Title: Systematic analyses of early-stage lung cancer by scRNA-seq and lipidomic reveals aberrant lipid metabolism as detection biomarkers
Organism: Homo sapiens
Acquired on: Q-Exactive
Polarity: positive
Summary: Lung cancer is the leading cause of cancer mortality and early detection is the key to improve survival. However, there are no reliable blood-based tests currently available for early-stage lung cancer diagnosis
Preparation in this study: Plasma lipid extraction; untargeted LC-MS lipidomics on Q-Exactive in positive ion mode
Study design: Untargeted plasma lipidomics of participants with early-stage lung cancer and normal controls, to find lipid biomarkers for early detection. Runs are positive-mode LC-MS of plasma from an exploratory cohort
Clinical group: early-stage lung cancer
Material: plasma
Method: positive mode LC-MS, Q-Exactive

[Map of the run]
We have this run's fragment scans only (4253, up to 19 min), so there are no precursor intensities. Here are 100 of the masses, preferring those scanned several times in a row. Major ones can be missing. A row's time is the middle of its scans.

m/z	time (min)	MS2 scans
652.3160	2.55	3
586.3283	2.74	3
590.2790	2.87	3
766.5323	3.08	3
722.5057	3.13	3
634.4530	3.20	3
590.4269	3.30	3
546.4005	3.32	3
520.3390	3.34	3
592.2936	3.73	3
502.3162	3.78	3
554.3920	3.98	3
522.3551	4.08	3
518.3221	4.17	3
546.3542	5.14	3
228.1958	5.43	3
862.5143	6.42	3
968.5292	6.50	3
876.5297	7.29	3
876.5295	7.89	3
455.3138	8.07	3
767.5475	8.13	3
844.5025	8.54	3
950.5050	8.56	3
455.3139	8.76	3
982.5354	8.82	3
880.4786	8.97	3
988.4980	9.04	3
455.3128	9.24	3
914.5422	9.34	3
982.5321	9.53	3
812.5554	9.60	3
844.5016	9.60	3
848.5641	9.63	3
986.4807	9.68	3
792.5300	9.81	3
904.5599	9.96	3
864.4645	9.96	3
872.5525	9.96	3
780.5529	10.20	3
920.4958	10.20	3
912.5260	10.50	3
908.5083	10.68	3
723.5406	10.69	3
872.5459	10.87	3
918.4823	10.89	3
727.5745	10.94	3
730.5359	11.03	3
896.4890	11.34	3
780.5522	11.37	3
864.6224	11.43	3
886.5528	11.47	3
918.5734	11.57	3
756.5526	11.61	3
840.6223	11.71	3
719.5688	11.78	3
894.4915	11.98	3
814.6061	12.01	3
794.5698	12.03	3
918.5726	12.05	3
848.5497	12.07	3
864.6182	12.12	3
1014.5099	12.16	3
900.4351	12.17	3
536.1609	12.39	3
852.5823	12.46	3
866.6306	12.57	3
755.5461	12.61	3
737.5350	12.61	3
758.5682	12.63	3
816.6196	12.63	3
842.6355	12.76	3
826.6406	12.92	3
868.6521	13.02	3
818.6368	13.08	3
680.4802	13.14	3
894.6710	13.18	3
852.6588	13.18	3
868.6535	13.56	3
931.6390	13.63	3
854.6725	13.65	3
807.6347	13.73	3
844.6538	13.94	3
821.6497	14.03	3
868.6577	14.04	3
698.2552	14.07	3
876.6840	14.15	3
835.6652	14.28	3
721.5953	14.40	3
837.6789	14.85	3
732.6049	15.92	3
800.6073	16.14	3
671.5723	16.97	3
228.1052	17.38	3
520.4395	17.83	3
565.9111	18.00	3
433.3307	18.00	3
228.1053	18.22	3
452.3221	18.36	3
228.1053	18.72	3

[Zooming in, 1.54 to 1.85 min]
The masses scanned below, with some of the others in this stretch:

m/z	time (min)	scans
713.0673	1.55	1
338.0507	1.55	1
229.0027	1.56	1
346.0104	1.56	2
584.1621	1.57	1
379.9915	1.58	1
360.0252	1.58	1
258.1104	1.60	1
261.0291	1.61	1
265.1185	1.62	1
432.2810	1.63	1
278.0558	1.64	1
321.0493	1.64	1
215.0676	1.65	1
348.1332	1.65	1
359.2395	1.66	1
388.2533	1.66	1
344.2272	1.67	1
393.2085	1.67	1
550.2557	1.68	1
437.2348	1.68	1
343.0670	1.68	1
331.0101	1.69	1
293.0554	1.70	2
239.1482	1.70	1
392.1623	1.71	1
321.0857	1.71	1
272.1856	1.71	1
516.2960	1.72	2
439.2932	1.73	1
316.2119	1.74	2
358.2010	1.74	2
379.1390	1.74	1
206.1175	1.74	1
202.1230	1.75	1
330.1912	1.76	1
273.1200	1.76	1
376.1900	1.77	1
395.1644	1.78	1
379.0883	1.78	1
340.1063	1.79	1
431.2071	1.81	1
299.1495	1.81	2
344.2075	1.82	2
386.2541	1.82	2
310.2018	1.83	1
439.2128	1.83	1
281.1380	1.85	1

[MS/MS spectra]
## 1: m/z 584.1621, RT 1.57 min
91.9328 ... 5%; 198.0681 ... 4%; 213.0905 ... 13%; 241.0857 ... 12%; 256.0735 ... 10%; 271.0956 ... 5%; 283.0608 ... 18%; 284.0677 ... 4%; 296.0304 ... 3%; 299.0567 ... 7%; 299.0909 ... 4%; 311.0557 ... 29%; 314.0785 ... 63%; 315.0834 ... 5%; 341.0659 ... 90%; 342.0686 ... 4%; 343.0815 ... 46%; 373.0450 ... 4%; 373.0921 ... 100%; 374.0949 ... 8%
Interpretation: Likely formula C25H26O15 ([M+NH4]+, ion C25H30NO15+). (p = 0.97).
Fragment ions:
213.0905 C14H13O2+
241.0857 C15H13O3+
271.0956 C16H15O4+
283.0608 C16H11O5+
299.0567 C16H11O6+
299.0909 C17H15O5+
311.0557 C17H11O6+
341.0659 C18H13O7+
343.0815 C18H15O7+
373.0921 C19H17O8+
Chance of each structure for C25H26O15 [M+NH4]+:
16% COC(=O)c1cc(OC)c2c(c1-c1c(COC3OC(C(=O)O)C(O)C(O)C3O)cc(OC)c3c1OCO3)OCO2 (in silico)
84% other

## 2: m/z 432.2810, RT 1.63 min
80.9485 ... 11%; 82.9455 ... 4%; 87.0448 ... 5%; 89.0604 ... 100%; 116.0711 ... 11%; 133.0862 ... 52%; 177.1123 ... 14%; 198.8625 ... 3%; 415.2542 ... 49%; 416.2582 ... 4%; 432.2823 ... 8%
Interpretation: Likely Nonaethylene glycol, OCCOCCOCCOCCOCCOCCOCCOCCOCCO (C18H38O10, [M+NH4]+). (p = 0.86). Likely class: Organooxygen compounds.
Fragment ions:
87.0448 C4H7O2+
89.0604 C4H9O2+ (*CCOCCO)
133.0862 C6H13O3+ (*CCOCCOCCO)
177.1123 C8H17O4+ (*CCOCCOCCOCCO)
415.2542 C18H39O10+ loss of NH3
432.2823 C18H42NO10+ precursor
Chance of each structure for C18H38O10 [M+NH4]+:
86% Nonaethylene glycol, OCCOCCOCCOCCOCCOCCOCCOCCOCCO
14% other

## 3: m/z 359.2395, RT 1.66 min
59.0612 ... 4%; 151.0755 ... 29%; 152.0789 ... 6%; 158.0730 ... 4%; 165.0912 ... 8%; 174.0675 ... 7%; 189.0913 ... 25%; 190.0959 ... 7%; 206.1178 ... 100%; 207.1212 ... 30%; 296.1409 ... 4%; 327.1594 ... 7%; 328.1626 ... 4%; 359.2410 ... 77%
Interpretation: Composition C17H36NaO6+; not identified further. This ion alone may not settle the call.

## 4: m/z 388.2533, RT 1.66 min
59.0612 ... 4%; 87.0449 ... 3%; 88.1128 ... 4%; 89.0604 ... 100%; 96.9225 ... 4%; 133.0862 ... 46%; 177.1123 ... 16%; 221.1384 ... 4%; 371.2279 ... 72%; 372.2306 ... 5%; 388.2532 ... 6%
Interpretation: [M+NH4]+ of C16H34O9: Octaethylene glycol, OCCOCCOCCOCCOCCOCCOCCOCCO. (p = 0.92). Likely class: Organooxygen compounds.
Fragment ions:
89.0604 C4H9O2+ (*CCOCCO)
133.0862 C6H13O3+ (*CCOCCOCCO)
177.1123 C8H17O4+ (*CCOCCOCCOCCO)
371.2279 C16H35O9+ loss of NH3
388.2532 C16H38NO9+ precursor
Chance of each structure for C16H34O9 [M+NH4]+:
92% Octaethylene glycol, OCCOCCOCCOCCOCCOCCOCCOCCO
8% other

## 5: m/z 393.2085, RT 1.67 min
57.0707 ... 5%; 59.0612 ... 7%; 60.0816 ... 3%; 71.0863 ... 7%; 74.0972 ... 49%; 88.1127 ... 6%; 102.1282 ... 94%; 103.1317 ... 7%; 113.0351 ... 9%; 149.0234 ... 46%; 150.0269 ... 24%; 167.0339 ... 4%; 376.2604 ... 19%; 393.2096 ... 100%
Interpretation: Elutes with scan 4, and the two masses fit one molecule, C16H34O9, as [M+NH4]+ there and [M+Na]+ here. That would make the ion C16H34NaO9+.

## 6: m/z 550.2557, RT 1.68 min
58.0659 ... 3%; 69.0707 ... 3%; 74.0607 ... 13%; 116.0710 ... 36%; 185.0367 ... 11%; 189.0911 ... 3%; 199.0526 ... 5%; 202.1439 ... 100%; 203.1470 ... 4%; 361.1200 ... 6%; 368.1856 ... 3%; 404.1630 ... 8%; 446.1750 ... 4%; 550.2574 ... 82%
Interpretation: Low-mass fragments fit 116.0710 C5H10NO2+, 74.0607 C3H8NO+.

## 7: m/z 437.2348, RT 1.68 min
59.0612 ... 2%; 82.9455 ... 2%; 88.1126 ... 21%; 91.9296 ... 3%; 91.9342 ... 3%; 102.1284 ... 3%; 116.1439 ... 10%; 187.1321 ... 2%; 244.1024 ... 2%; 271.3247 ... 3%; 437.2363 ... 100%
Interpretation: Appears at about the same time as scan 2, and together they fit one molecule, C18H38O10, as [M+NH4]+ there and [M+Na]+ here. Going by this scan only: Low-mass fragments fit 116.1439 C7H18N+, 102.1284 C6H16N+, 88.1126 C5H14N+, 59.0612 C2H7N2+.

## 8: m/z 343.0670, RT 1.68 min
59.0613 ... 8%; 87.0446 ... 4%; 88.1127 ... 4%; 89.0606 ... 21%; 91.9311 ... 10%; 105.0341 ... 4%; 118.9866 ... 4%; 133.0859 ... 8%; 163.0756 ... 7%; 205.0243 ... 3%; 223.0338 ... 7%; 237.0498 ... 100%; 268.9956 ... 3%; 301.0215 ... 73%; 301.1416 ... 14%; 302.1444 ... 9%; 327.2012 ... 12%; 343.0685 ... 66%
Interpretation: Precursor loses C3H6 to 301.0215. Low-mass fragments fit 89.0606 C4H9O2+, 59.0613 C2H7N2+. Often a marker: 89.0606 (polyethylene glycol unit); isomers are possible.

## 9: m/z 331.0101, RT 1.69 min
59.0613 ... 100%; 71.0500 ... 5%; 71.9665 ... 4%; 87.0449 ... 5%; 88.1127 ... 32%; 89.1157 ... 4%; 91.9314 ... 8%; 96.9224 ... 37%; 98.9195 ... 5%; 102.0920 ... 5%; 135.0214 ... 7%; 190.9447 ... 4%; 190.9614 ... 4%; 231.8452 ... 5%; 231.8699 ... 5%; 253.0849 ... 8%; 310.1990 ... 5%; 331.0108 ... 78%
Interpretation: Tentative composition C7H18KO8P2+. This ion alone may not settle the call. Much of the strong signal is not assigned to this ion.

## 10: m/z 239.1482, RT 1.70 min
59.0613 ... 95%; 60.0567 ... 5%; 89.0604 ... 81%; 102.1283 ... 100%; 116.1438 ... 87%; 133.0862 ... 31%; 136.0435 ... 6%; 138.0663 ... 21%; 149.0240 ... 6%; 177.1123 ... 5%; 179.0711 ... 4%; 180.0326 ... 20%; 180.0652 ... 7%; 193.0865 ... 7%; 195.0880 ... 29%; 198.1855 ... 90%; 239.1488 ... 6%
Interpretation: Tentative composition C10H23O6+. Much of the strong signal is not assigned to this ion.

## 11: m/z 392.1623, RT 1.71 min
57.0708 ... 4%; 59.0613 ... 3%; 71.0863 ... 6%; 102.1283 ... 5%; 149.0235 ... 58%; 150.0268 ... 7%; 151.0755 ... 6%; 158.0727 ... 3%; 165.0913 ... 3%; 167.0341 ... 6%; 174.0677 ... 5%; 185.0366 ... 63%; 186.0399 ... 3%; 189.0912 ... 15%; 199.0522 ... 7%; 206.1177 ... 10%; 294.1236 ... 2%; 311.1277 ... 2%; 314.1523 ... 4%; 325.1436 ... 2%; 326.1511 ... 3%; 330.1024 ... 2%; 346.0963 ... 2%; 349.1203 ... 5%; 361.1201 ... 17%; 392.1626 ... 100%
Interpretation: Likely formula C21H26ClNO4 ([M+H]+, ion C21H27ClNO4+). (p = 0.97). Likely class: Isoquinolines and derivatives.
Fragment ions:
57.0708 C4H9+
71.0863 C5H11+
102.1283 C6H16N+
149.0235 C8H5O3+
151.0755 C9H11O2+
158.0727 C8H13ClN+
165.0913 C10H13O2+
167.0341 C8H7O4+
174.0677 C8H13ClNO+
185.0366 C9H10ClO2+
189.0912 C12H13O2+
199.0522 C10H12ClO2+
206.1177 C12H16NO2+
326.1511 C17H25ClNO3+ loss of C4H2O
349.1203 C19H22ClO4+ loss of C2H5N
361.1201 C20H22ClO4+ loss of CH5N
392.1626 C21H27ClNO4+ precursor
Chance of each structure for C21H26ClNO4 [M+H]+:
15% COc1cc(Cl)c(CC2c3cc(OC)c(OC)cc3CCN2C)cc1OC
4% COc1cc2c(cc1OC)C(Cc1ccc(OC)c(OC)c1Cl)N(C)CC2 (in silico)
81% other

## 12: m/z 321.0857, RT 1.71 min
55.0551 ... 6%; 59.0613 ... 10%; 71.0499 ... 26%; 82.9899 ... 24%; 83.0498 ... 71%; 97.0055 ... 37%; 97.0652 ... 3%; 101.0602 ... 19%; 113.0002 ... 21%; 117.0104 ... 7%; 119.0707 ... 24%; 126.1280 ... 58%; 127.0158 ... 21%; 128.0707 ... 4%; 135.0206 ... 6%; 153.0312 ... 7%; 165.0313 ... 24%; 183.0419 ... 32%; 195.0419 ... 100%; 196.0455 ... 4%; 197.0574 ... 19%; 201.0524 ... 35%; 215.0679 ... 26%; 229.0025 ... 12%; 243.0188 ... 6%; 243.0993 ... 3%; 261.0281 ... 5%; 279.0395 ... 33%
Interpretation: Tentative composition C9H23O8P2+. (p = 0.56).
Fragment ions:
55.0551 C4H7+
71.0499 C4H7O+
82.9899 H4O3P+
83.0498 C5H7O+
97.0055 CH6O3P+
101.0602 C5H9O2+
113.0002 CH6O4P+
119.0707 C5H11O3+
127.0158 C2H8O4P+
135.0206 C4H8O3P+
153.0312 C4H10O4P+
165.0313 C5H10O4P+
183.0419 C5H12O5P+
195.0419 C6H12O5P+
197.0574 C6H14O5P+
243.0188 C6H13O6P2+
261.0281 C6H15O7P2+ loss of C3H8O
279.0395 C6H17O8P2+ loss of C3H6
Chance of each structure for C9H22O8P2 [M+H]+:
17% COP(O)OCC(CO)(CO)COP(O)OC(C)C (in silico)
83% other

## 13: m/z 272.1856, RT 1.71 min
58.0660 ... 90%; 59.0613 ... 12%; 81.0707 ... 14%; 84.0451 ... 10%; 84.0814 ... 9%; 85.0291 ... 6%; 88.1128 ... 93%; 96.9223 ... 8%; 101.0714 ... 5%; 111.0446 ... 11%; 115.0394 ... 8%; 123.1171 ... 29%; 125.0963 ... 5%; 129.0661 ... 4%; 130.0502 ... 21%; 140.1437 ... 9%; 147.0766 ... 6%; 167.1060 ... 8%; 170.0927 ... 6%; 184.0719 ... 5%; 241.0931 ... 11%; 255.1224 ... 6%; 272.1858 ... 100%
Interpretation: Likely formula C14H25NO4 ([M+H]+, ion C14H26NO4+). (p = 0.84).
Fragment ions:
58.0660 C3H8N+
81.0707 C6H9+
84.0451 C4H6NO+
84.0814 C5H10N+
85.0291 C4H5O2+
88.1128 C5H14N+
111.0446 C6H7O2+
115.0394 C5H7O3+
123.1171 C9H15+
125.0963 C8H13O+
130.0502 C5H8NO3+
140.1437 C9H18N+
167.1060 C10H15O2+
272.1858 C14H26NO4+ precursor
Chance of each structure for C14H25NO4 [M+H]+:
28% CC1(C)CC(OC(=O)CCCC(=O)O)CC(C)(C)N1
20% COC(=O)CCC(=O)OC1CC(C)(C)NC(C)(C)C1
52% other

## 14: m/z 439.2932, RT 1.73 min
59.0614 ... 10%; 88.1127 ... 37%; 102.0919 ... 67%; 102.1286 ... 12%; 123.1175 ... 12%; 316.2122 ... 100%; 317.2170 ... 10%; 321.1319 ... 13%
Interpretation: Low-mass fragments fit 123.1175 C9H15+, 102.1286 C6H16N+, 88.1127 C5H14N+, 59.0614 C2H7N2+.

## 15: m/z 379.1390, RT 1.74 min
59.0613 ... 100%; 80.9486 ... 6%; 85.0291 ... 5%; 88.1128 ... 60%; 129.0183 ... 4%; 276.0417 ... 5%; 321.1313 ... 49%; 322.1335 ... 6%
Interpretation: Low-mass fragments fit 88.1128 C5H14N+, 59.0613 C2H7N2+.

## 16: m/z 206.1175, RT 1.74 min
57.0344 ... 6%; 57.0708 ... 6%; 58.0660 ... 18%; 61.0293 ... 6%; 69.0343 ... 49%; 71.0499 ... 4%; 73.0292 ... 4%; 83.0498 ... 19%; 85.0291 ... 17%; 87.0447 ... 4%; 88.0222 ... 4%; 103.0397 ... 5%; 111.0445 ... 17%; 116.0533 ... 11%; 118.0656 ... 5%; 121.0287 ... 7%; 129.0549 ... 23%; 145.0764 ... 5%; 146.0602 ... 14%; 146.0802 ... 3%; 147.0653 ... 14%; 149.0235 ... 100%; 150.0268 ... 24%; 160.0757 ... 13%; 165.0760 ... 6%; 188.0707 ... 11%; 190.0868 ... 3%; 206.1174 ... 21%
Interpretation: Tentative composition C12H16NO2+. Much of the strong signal is not assigned to this ion.

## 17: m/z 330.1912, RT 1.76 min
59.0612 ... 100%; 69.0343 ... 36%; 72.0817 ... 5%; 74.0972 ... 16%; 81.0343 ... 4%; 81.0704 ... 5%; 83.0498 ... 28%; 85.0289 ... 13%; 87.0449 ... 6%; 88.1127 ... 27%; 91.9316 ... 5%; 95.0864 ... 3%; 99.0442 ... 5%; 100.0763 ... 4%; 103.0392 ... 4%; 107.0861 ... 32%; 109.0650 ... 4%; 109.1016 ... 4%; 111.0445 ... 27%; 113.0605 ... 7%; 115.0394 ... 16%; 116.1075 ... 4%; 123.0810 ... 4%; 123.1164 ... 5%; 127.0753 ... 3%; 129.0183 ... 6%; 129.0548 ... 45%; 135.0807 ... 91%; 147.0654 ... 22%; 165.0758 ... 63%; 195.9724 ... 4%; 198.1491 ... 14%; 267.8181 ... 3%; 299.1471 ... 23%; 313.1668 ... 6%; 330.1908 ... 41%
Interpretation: Tentative composition C16H28NO6+. (p = 0.50).
Fragment ions:
69.0343 C4H5O+
72.0817 C4H10N+
74.0972 C4H12N+
81.0704 C6H9+
83.0498 C5H7O+
85.0289 C4H5O2+
87.0449 C4H7O2+
88.1127 C5H14N+
99.0442 C5H7O2+
103.0392 C4H7O3+
107.0861 C8H11+
109.1016 C8H13+
111.0445 C6H7O2+
113.0605 C6H9O2+
115.0394 C5H7O3+
116.1075 C6H14NO+
123.0810 C8H11O+
123.1164 C9H15+
129.0183 C5H5O4+
129.0548 C6H9O3+
135.0807 C9H11O+
147.0654 C6H11O4+
165.0758 C6H13O5+
198.1491 C11H20NO2+
299.1471 C15H23O6+ loss of CH5N
313.1668 C16H25O6+ loss of NH3
330.1908 C16H28NO6+ precursor

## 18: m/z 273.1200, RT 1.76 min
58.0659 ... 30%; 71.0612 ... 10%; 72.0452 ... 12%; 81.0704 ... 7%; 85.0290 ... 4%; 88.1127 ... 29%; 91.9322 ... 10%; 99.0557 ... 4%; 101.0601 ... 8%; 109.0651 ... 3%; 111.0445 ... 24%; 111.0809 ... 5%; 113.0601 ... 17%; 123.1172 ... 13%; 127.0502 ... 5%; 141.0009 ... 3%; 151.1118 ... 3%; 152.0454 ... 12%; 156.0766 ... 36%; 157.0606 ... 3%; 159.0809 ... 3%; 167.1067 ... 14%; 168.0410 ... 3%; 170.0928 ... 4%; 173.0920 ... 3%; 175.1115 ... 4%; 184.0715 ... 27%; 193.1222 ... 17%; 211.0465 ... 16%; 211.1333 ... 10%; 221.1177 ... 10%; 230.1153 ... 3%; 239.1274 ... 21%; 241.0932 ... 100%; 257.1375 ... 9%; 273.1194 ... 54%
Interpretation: Likely formula C10H16N4O5 ([M+H]+, ion C10H17N4O5+). This scan alone may not settle the call. (p = 0.80).
Fragment ions:
58.0659 C3H8N+
71.0612 C3H7N2+
72.0452 C3H6NO+
81.0704 C6H9+
85.0290 C4H5O2+
88.1127 C5H14N+
101.0601 C5H9O2+
111.0445 C6H7O2+
111.0809 C7H11O+
113.0601 C6H9O2+
127.0502 C5H7N2O2+
152.0454 C6H6N3O2+
156.0766 C6H10N3O2+
184.0715 C7H10N3O3+ loss of C3H7NO2
211.0465 C7H7N4O4+
241.0932 C9H13N4O4+ loss of CH4O
273.1194 C10H17N4O5+ precursor
Chance of each structure for C10H16N4O5 [M+H]+:
13% 4,5-dimethoxy-1,3,7-trimethyl-9H-purine-2,6,8-trione, COC12NC(=O)N(C)C1(OC)C(=O)N(C)C(=O)N2C
11% 4,5-dimethoxy-1,3,9-trimethyl-7H-purine-2,6,8-trione, COC12NC(=O)N(C)C1(OC)N(C)C(=O)N(C)C2=O
4% 4,5-dimethoxy-1,7,9-trimethyl-3H-purine-2,6,8-trione, COC12NC(=O)N(C)C(=O)C1(OC)N(C)C(=O)N2C
72% other

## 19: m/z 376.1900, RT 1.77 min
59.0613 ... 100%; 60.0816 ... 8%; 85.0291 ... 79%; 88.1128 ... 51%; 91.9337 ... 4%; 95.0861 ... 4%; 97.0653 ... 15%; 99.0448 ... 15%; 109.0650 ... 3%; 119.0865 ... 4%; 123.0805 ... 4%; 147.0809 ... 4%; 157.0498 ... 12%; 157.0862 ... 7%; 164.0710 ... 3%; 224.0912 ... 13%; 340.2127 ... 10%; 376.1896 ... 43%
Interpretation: Low-mass fragments fit 88.1128 C5H14N+, 85.0291 C4H5O2+, 60.0816 C3H10N+, 59.0613 C2H7N2+. Often a marker: 85.0291 (the acylcarnitine marker); isomers are possible.

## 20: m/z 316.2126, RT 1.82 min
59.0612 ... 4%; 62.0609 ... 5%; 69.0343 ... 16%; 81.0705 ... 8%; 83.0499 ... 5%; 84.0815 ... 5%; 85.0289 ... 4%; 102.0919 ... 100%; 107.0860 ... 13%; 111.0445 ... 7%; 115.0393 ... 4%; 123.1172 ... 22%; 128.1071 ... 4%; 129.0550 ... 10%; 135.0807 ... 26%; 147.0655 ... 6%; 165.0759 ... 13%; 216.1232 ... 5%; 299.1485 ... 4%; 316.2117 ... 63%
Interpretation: Tentative composition C16H30NO5+. (p = 0.59).
Fragment ions:
62.0609 C2H8NO+
69.0343 C4H5O+
81.0705 C6H9+
83.0499 C5H7O+
84.0815 C5H10N+
85.0289 C4H5O2+
102.0919 C5H12NO+
107.0860 C8H11+
111.0445 C6H7O2+
115.0393 C5H7O3+
123.1172 C9H15+
128.1071 C7H14NO+
129.0550 C6H9O3+
135.0807 C9H11O+
147.0655 C6H11O4+
165.0759 C6H13O5+
216.1232 C10H18NO4+
316.2117 C16H30NO5+ precursor
Chance of each structure for C16H29NO5 [M+H]+:
26% COC(=O)CCC(=O)OCCN1C(C)(C)CC(O)CC1(C)C
74% other

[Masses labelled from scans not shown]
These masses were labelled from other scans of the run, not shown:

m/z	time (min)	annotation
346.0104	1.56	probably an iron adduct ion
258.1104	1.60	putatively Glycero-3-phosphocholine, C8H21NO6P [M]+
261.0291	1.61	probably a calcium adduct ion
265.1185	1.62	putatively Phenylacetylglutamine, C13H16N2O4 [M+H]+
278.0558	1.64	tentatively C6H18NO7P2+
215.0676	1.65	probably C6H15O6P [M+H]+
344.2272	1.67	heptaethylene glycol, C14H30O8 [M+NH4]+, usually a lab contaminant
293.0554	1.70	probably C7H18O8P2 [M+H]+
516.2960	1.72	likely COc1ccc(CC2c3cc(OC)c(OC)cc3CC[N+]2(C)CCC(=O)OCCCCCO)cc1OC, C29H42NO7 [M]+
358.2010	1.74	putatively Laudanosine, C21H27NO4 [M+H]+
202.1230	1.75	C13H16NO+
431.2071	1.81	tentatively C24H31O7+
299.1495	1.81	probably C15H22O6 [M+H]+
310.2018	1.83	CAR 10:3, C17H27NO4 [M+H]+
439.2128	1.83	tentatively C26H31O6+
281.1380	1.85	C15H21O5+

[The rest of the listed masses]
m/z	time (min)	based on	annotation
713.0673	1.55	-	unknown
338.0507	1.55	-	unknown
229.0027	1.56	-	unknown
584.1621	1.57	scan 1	probably C25H26O15 [M+NH4]+
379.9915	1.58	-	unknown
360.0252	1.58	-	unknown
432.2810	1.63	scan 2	likely Nonaethylene glycol, C18H38O10 [M+NH4]+, usually a lab contaminant
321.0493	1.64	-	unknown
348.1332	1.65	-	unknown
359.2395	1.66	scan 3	probably C17H36NaO6+
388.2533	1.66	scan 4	Octaethylene glycol, C16H34O9 [M+NH4]+, usually a lab contaminant
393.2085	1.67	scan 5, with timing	probably [M+Na]+ of the molecule that gives 388.2533 (Octaethylene glycol), usually a lab contaminant
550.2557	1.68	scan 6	unknown
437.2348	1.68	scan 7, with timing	probably [M+Na]+ of the molecule that gives 432.2810 (likely Nonaethylene glycol), usually a lab contaminant
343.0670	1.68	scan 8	unknown
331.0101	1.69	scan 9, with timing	probably [M+K]+ of the molecule that gives 293.0554 (C7H18O8P2)
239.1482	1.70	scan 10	tentatively C10H23O6+ (the spectrum may be mixed)
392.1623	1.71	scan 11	probably C21H26ClNO4 [M+H]+
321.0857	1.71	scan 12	tentatively C9H23O8P2+
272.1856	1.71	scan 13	probably C14H25NO4 [M+H]+
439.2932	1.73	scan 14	unknown
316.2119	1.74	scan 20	tentatively C16H30NO5+
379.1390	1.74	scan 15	unknown
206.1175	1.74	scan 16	tentatively C12H16NO2+ (the spectrum may be mixed)
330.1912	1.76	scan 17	tentatively C16H28NO6+
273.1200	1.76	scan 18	probably C10H16N4O5 [M+H]+
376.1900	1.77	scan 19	unknown
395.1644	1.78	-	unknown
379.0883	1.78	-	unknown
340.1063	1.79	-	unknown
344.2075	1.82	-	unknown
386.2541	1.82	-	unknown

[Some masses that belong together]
- At 1.63 min, 2 masses probably come from one molecule, likely Nonaethylene glycol (C18H38O10), usually a lab contaminant: 432.2810 [M+NH4]+ and 437.2348 [M+Na]+.
- At 1.66 min, 2 masses probably come from one molecule, Octaethylene glycol (C16H34O9), usually a lab contaminant: 388.2533 [M+NH4]+ and 393.2085 [M+Na]+.
- At 1.70 min, 2 masses probably come from one molecule, C7H18O8P2: 293.0554 [M+H]+ and 331.0101 [M+K]+.